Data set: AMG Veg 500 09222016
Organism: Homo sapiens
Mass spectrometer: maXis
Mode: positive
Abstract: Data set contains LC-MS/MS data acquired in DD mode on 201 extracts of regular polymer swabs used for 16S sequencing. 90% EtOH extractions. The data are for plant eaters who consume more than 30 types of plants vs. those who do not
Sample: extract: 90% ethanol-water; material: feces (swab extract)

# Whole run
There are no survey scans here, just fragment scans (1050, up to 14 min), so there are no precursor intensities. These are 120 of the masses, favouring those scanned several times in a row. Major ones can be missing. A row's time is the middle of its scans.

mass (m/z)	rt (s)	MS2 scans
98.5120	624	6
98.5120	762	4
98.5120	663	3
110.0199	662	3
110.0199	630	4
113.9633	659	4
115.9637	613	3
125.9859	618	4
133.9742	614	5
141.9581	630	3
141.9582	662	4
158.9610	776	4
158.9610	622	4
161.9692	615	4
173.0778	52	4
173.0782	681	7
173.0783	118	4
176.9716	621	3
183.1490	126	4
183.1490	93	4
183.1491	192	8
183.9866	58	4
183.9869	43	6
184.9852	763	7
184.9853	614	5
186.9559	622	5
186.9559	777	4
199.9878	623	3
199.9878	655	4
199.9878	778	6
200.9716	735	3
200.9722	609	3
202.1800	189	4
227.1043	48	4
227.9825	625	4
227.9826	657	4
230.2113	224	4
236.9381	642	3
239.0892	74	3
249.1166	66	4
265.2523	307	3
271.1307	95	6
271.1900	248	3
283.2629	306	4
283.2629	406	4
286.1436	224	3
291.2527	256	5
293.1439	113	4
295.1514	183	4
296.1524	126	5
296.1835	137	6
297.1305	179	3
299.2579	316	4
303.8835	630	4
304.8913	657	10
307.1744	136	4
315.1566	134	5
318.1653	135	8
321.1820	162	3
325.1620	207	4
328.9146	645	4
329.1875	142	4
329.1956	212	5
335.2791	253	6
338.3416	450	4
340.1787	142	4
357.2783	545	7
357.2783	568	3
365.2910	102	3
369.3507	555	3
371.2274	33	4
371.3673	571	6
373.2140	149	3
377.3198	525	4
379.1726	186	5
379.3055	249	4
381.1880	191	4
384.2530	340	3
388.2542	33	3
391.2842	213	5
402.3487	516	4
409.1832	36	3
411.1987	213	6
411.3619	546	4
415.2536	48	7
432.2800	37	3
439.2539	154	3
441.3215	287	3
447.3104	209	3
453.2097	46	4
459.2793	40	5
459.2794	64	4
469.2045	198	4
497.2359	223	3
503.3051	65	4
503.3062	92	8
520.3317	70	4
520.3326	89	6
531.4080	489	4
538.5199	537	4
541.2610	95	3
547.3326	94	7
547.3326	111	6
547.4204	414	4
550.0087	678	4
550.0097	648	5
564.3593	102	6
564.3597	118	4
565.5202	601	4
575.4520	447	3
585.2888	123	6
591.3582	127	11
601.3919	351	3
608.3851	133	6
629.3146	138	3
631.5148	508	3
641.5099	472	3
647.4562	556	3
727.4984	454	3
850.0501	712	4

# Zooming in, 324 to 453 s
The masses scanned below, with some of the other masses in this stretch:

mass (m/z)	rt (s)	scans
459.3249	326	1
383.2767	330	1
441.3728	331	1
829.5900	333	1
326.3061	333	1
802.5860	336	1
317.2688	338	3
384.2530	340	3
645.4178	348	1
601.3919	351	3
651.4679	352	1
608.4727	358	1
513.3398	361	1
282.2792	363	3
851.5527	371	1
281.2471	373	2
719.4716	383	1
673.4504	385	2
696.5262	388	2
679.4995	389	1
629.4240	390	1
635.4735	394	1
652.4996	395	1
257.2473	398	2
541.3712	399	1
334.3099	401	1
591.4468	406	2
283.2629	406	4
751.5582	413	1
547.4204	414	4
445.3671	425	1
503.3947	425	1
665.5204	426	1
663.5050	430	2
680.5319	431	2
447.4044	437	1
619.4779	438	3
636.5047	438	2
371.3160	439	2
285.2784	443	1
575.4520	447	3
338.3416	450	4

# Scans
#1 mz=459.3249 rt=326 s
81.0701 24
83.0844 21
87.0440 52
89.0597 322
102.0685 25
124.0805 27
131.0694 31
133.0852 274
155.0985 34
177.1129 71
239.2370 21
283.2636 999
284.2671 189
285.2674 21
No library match. No confident formula. By mass alone: 89.0597 C4H9O2+, 87.0440 C4H7O2+. Often a marker: 89.0597 (polyethylene glycol unit); isomers are possible.

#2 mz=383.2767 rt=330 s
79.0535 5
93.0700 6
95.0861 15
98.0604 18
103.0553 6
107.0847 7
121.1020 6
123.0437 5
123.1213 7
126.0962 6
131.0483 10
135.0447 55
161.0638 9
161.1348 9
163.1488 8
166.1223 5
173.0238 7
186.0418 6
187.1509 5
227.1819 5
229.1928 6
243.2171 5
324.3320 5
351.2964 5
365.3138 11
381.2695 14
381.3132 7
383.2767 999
Tentative composition C20H40NaO5+. Another ion of the same compound would help confirm this.

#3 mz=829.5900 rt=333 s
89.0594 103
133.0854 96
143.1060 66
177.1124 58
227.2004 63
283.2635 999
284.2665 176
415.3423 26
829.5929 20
[M+H]+ of C42H84O15; a weak lead is CCCCCCCCCCCCCCCC(=O)OCCOCCOCCOCCOCCOCCOCCOCCOCCOCCOCCOCCOCCO or something close to it. Confidence 0.64.
Peak assignments: 89.0594 C4H9O2+; 133.0854 C6H13O3+; 143.1060 C8H15O2+; 177.1124 C8H17O4+; 227.2004 C14H27O2+; 283.2635 C18H35O2+; 829.5929 C42H85O15+ precursor

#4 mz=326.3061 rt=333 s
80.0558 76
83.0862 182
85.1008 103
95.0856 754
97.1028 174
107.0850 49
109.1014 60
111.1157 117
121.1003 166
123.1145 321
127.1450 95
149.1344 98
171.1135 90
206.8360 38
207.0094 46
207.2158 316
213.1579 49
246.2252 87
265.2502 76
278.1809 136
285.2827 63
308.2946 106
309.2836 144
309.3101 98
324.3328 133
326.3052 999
Ion C20H40NO2+, likely [M+H]+ of C20H39NO2; structure open.

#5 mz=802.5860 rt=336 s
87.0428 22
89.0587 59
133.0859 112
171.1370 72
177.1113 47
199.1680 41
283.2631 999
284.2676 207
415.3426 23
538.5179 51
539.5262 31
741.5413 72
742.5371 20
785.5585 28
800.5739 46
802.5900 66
[M+NH4]+ of C40H80O14; probably CCCCCCCCCCCCCCCC(=O)OCCOCCOCCOCCOCCOCCOCCOCCOCCOCCOCCOCCO or a near isomer. Confidence 0.70. Likely class: Fatty Acyls.
Peak assignments: 89.0587 C4H9O2+; 133.0859 C6H13O3+; 171.1370 C10H19O2+; 177.1113 C8H17O4+; 199.1680 C12H23O2+; 283.2631 C18H35O2+; 802.5900 C40H84NO14+ precursor

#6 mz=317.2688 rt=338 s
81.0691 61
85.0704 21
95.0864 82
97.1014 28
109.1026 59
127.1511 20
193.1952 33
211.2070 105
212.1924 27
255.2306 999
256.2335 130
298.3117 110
[M+H]+ of C18H36O4; probably 2-(2-hydroxyethoxy)ethyl tetradecanoate, CCCCCCCCCCCCCC(=O)OCCOCCO or a near isomer. Confidence 0.70. Likely class: Fatty Acyls. This scan alone may not settle the call.
Peak assignments: 81.0691 C6H9+; 255.2306 C16H31O2+ loss of C2H6O2

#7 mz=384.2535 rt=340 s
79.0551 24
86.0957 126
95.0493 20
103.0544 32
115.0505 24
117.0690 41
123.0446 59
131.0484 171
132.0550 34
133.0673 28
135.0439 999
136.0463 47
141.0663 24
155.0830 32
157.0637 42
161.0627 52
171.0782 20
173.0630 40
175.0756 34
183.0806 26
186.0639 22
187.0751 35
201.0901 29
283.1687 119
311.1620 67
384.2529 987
[M+H]+ of C24H33NO3. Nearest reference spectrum guineensine, CC(C)CNC(=O)C=CC=CCCCCCCC=Cc1ccc2c(c1)OCO2; the fit is partial, so an isomer is as likely. Chain isomers are possible. Class: Benzodioxoles.
Peak assignments: 86.0957 C5H12N+; 95.0493 C6H7O+; 103.0544 C8H7+; 117.0690 C9H9+; 123.0446 C7H7O2+; 131.0484 C9H7O+; 135.0439 C8H7O2+; 157.0637 C11H9O+; 175.0756 C11H11O2+; 183.0806 C13H11O+; 187.0751 C12H11O2+; 201.0901 C13H13O2+; 283.1687 C19H23O2+; 311.1620 C20H23O3+ loss of C4H11N; 384.2529 C24H34NO3+ precursor

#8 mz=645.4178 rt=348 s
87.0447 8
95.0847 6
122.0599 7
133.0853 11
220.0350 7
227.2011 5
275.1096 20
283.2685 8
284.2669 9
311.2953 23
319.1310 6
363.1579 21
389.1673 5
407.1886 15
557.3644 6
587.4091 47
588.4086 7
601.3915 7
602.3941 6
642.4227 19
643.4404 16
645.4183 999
The ion is C32H62NaO11+. This scan alone may not settle the call.

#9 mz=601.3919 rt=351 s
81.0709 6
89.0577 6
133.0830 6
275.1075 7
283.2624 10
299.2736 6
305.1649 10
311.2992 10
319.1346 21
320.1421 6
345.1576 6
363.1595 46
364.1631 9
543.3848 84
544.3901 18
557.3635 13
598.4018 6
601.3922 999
Ion C30H58NaO10+, likely [M+Na]+ of C30H58O10; structure open. This scan alone may not settle the call. Confidence 0.90.
Peak assignments: 283.2624 C18H35O2+; 299.2736 C22H35+; 319.1346 C12H24NaO8+; 543.3848 C28H56NaO8+ loss of C2H2O2; 557.3635 C28H54NaO9+ loss of C2H4O; 601.3922 C30H58NaO10+ precursor
Chance of each structure for C30H58O10 [M+Na]+: CCCCCCCC(=O)OCCOCCOCCOCCOCCOCCOCCOC(=O)CCCCCCC (0.26); CCCCC(CC)C(=O)OCCOCCOCCOCCOCCOCCOCCOC(=O)C(CC)CCCC (0.11); CCCCCCCC(=O)OCCOCCOCCOCCOCCOCCOCCOC(=O)C(CC)CCCC (0.10); none of these (0.53)

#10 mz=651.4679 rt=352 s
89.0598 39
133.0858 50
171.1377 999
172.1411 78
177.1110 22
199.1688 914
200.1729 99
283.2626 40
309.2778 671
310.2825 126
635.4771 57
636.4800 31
Ion C34H67O11+, likely [M+H]+ of C34H66O11; structure open. Confidence 0.74.
Peak assignments: 133.0858 C6H13O3+; 171.1377 C10H19O2+; 199.1688 C12H23O2+; 283.2626 C18H35O2+; 309.2778 C20H37O2+
Chance of each structure for C34H66O11 [M+H]+: CCCCCCCCCC(=O)OCCOCCOCCOCCOCCOCCOCCOCCOC(=O)CCCCCCC (0.19); CCCCCCCCC=CCCCCCCCC(=O)OCCOCCOCCOCCOCCOCCOCCOCCOO (in silico) (0.03); CCCCCCC(O)CC=CCCCCCCCC(=O)OCCOCCOCCOCCOCCOCCOCCOCCO (in silico) (0.03); none of these (0.75)

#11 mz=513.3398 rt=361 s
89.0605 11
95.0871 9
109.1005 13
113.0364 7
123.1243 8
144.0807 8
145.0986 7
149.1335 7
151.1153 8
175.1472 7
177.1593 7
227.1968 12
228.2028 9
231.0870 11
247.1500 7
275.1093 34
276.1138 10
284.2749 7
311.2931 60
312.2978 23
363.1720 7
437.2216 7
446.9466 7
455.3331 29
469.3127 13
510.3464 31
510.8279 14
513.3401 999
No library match. No confident formula. By mass alone: 144.0807 C10H10N+, 109.1005 C8H13+.

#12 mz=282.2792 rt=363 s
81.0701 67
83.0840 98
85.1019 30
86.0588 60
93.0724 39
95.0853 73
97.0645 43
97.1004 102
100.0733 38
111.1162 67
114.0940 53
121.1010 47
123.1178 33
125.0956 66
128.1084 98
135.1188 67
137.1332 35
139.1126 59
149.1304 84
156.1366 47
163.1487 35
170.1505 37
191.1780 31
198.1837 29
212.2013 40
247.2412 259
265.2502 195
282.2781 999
Ion C18H36NO+, likely [M+H]+ of C18H35NO; structure open.

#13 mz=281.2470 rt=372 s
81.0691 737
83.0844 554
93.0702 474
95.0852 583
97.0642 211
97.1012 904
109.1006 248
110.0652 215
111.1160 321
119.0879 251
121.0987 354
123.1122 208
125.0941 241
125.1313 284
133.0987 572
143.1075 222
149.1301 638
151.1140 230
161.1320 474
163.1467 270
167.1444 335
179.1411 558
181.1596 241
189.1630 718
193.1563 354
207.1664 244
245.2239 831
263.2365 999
The ion is C18H33O2+. This scan alone may not settle the call.

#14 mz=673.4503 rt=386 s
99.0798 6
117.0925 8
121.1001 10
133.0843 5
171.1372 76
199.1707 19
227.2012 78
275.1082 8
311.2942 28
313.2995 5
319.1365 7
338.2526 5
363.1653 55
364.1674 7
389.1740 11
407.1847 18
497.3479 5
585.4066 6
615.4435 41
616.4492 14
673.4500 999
The ion is C34H66NaO11+. Confidence 0.93.
Peak assignments: 99.0798 C6H11O+; 121.1001 C9H13+; 171.1372 C10H19O2+; 311.2942 C20H39O2+; 319.1365 C12H24NaO8+; 363.1653 C16H27O9+; 673.4500 C34H66NaO11+ precursor

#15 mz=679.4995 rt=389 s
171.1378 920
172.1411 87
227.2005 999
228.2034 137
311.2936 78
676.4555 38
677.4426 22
[M+H]+ of C36H70O11; probably CCCCCCCCCCCC(=O)OCCOCCOCCOCCOCCOCCOCCOCCOC(=O)CCCCCCC or a near isomer. Confidence 0.74.
Peak assignments: 171.1378 C10H19O2+; 227.2005 C14H27O2+; 311.2936 C20H39O2+

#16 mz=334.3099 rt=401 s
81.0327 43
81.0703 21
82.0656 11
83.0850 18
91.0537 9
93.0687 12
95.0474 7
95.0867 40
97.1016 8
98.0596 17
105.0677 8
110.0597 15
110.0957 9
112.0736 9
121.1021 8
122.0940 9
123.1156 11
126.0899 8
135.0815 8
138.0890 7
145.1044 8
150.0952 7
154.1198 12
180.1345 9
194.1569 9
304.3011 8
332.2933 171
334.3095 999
The ion is C22H40NO+.

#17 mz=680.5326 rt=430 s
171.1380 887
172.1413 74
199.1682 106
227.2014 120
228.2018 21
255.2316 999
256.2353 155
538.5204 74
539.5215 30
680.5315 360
Ion C36H74NO10+, likely [M+NH4]+ of C36H70O10; structure open. Confidence 0.98.
Peak assignments: 171.1380 C10H19O2+; 199.1682 C12H23O2+; 255.2316 C16H31O2+; 680.5315 C36H74NO10+ precursor
Chance of each structure for C36H70O10 [M+NH4]+: CCCCCCCCCCCCCC(=O)OCCOCCOCCOCCOCCOCCOCCOC(=O)CCCCCCC (in silico) (0.20); none of these (0.80)

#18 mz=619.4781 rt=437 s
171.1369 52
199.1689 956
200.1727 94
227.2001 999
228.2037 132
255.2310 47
The ion is C34H67O9+. Another ion of the same compound would help confirm this. Confidence 0.92.
Peak assignments: 171.1369 C10H19O2+; 199.1689 C12H23O2+; 227.2001 C14H27O2+; 255.2310 C16H31O2+

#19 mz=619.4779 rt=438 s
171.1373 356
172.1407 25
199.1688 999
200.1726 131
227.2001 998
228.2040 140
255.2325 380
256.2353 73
The ion is C34H67O9+. Another ion of the same compound would help confirm this. Confidence 0.96.
Peak assignments: 171.1373 C10H19O2+; 199.1688 C12H23O2+; 227.2001 C14H27O2+

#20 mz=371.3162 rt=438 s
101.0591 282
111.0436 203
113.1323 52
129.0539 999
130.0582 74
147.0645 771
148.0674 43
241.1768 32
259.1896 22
Level 2: Di(2-ethylhexyl) adipate | C22H42O4 | [M+H]+ | CCCCC(CC)COC(=O)CCCCC(=O)OCC(CC)CCCC. Class: Lipids and lipid-like molecules / Fatty Acyls.
Peak assignments: 101.0591 C5H9O2+; 111.0436 C6H7O2+; 129.0539 C6H9O3+; 147.0645 C6H11O4+; 259.1896 C14H27O4+ (piece *OC(=O)CCCCC(=O)OCC(CC)CCCC)

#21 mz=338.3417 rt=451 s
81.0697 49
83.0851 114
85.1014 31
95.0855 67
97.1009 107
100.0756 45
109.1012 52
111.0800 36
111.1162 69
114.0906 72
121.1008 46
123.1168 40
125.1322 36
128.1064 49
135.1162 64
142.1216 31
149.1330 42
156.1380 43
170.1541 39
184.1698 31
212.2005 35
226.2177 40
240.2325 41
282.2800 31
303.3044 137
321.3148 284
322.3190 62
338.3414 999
C22H43NO, seen as [M+H]+: FA 22:1 amide. Belongs to fatty acid amide.
Peak assignments: 81.0697 C6H9+; 83.0851 C6H11+; 85.1014 C6H13+; 95.0855 C7H11+; 97.1009 C7H13+; 100.0756 C5H10NO+; 109.1012 C8H13+; 111.0800 C7H11O+; 111.1162 C8H15+; 114.0906 C6H12NO+; 121.1008 C9H13+; 123.1168 C9H15+; 125.1322 C9H17+; 128.1064 C7H14NO+; 135.1162 C10H15+; 142.1216 C8H16NO+; 149.1330 C11H17+; 156.1380 C9H18NO+; 170.1541 C10H20NO+; 184.1698 C11H22NO+; 212.2005 C13H26NO+; 240.2325 C15H30NO+ loss of C7H14; 303.3044 C22H39+ loss of H2O + NH3; 321.3148 C22H41O+ loss of NH3; 338.3414 C22H44NO+ precursor

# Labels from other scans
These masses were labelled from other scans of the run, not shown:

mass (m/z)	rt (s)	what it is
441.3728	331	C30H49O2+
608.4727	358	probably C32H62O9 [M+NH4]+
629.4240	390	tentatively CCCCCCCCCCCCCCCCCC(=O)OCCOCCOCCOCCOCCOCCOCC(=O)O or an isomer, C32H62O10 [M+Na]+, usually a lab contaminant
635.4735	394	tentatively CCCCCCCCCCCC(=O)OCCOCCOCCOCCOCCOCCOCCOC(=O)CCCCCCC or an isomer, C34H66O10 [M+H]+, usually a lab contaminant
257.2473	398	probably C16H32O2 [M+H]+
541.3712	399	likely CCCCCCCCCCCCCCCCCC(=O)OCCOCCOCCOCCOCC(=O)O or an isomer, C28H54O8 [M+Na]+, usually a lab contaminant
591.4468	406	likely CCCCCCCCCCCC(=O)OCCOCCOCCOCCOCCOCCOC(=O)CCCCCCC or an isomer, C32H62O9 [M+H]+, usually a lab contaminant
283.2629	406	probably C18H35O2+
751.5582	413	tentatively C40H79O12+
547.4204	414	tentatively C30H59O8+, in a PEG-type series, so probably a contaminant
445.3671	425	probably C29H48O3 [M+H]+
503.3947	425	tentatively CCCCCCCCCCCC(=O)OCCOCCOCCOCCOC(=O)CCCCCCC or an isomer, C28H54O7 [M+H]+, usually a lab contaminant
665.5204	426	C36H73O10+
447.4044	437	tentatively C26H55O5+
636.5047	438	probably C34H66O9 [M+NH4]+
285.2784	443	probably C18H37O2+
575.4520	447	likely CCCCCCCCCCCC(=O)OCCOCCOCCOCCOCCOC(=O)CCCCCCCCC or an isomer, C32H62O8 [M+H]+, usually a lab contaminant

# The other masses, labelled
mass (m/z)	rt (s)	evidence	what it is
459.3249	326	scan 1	not assigned
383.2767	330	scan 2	tentatively C20H40NaO5+
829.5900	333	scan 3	tentatively CCCCCCCCCCCCCCCC(=O)OCCOCCOCCOCCOCCOCCOCCOCCOCCOCCOCCOCCOCCO or an isomer, C42H84O15 [M+H]+, usually a lab contaminant
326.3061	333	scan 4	probably C20H39NO2 [M+H]+
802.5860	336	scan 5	likely CCCCCCCCCCCCCCCC(=O)OCCOCCOCCOCCOCCOCCOCCOCCOCCOCCOCCOCCO or an isomer, C40H80O14 [M+NH4]+, usually a lab contaminant
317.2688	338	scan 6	likely 2-(2-hydroxyethoxy)ethyl tetradecanoate or an isomer, C18H36O4 [M+H]+, usually a lab contaminant
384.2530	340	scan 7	tentatively guineensine or an isomer, C24H33NO3 [M+H]+
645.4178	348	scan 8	probably C32H62NaO11+
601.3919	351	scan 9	probably C30H58O10 [M+Na]+
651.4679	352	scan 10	probably C34H66O11 [M+H]+
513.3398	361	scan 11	not assigned
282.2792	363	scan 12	probably C18H35NO [M+H]+
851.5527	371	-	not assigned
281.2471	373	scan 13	probably C18H33O2+
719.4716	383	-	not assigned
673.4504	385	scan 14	C34H66NaO11+
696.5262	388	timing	probably [M+NH4]+ of the molecule that gives 679.4995 (C36H70O11), usually a lab contaminant
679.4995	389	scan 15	likely CCCCCCCCCCCC(=O)OCCOCCOCCOCCOCCOCCOCCOCCOC(=O)CCCCCCC or an isomer, C36H70O11 [M+H]+, usually a lab contaminant
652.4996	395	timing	probably [M+NH4]+ of the molecule that gives 635.4735 (C34H66O10), usually a lab contaminant
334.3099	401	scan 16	probably C22H40NO+
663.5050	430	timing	probably [M+H]+ of the molecule that gives 680.5319 (C36H70O10)
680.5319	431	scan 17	probably C36H70O10 [M+NH4]+
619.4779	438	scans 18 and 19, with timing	probably [M+H]+ of the molecule that gives 636.5047 (C34H66O9)
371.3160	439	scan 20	putatively Di(2-ethylhexyl) adipate, C22H42O4 [M+H]+, usually a lab contaminant
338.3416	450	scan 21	putatively FA 22:1 amide, C22H43NO [M+H]+, usually a lab contaminant

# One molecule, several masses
- At 389 s, 2 masses probably come from one molecule, likely CCCCCCCCCCCC(=O)OCCOCCOCCOCCOCCOCCOCCOCCOC(=O)CCCCCCC or an isomer (C36H70O11), usually a lab contaminant: 679.4995 [M+H]+ and 696.5262 [M+NH4]+.
- At 394 s, 2 masses probably come from one molecule, tentatively CCCCCCCCCCCC(=O)OCCOCCOCCOCCOCCOCCOCCOC(=O)CCCCCCC or an isomer (C34H66O10), usually a lab contaminant: 635.4735 [M+H]+ and 652.4996 [M+NH4]+.
- At 431 s, 2 masses probably come from one molecule, C36H70O10: 680.5319 [M+NH4]+ and 663.5050 [M+H]+.
- At 438 s, 2 masses probably come from one molecule, C34H66O9: 636.5047 [M+NH4]+ and 619.4779 [M+H]+.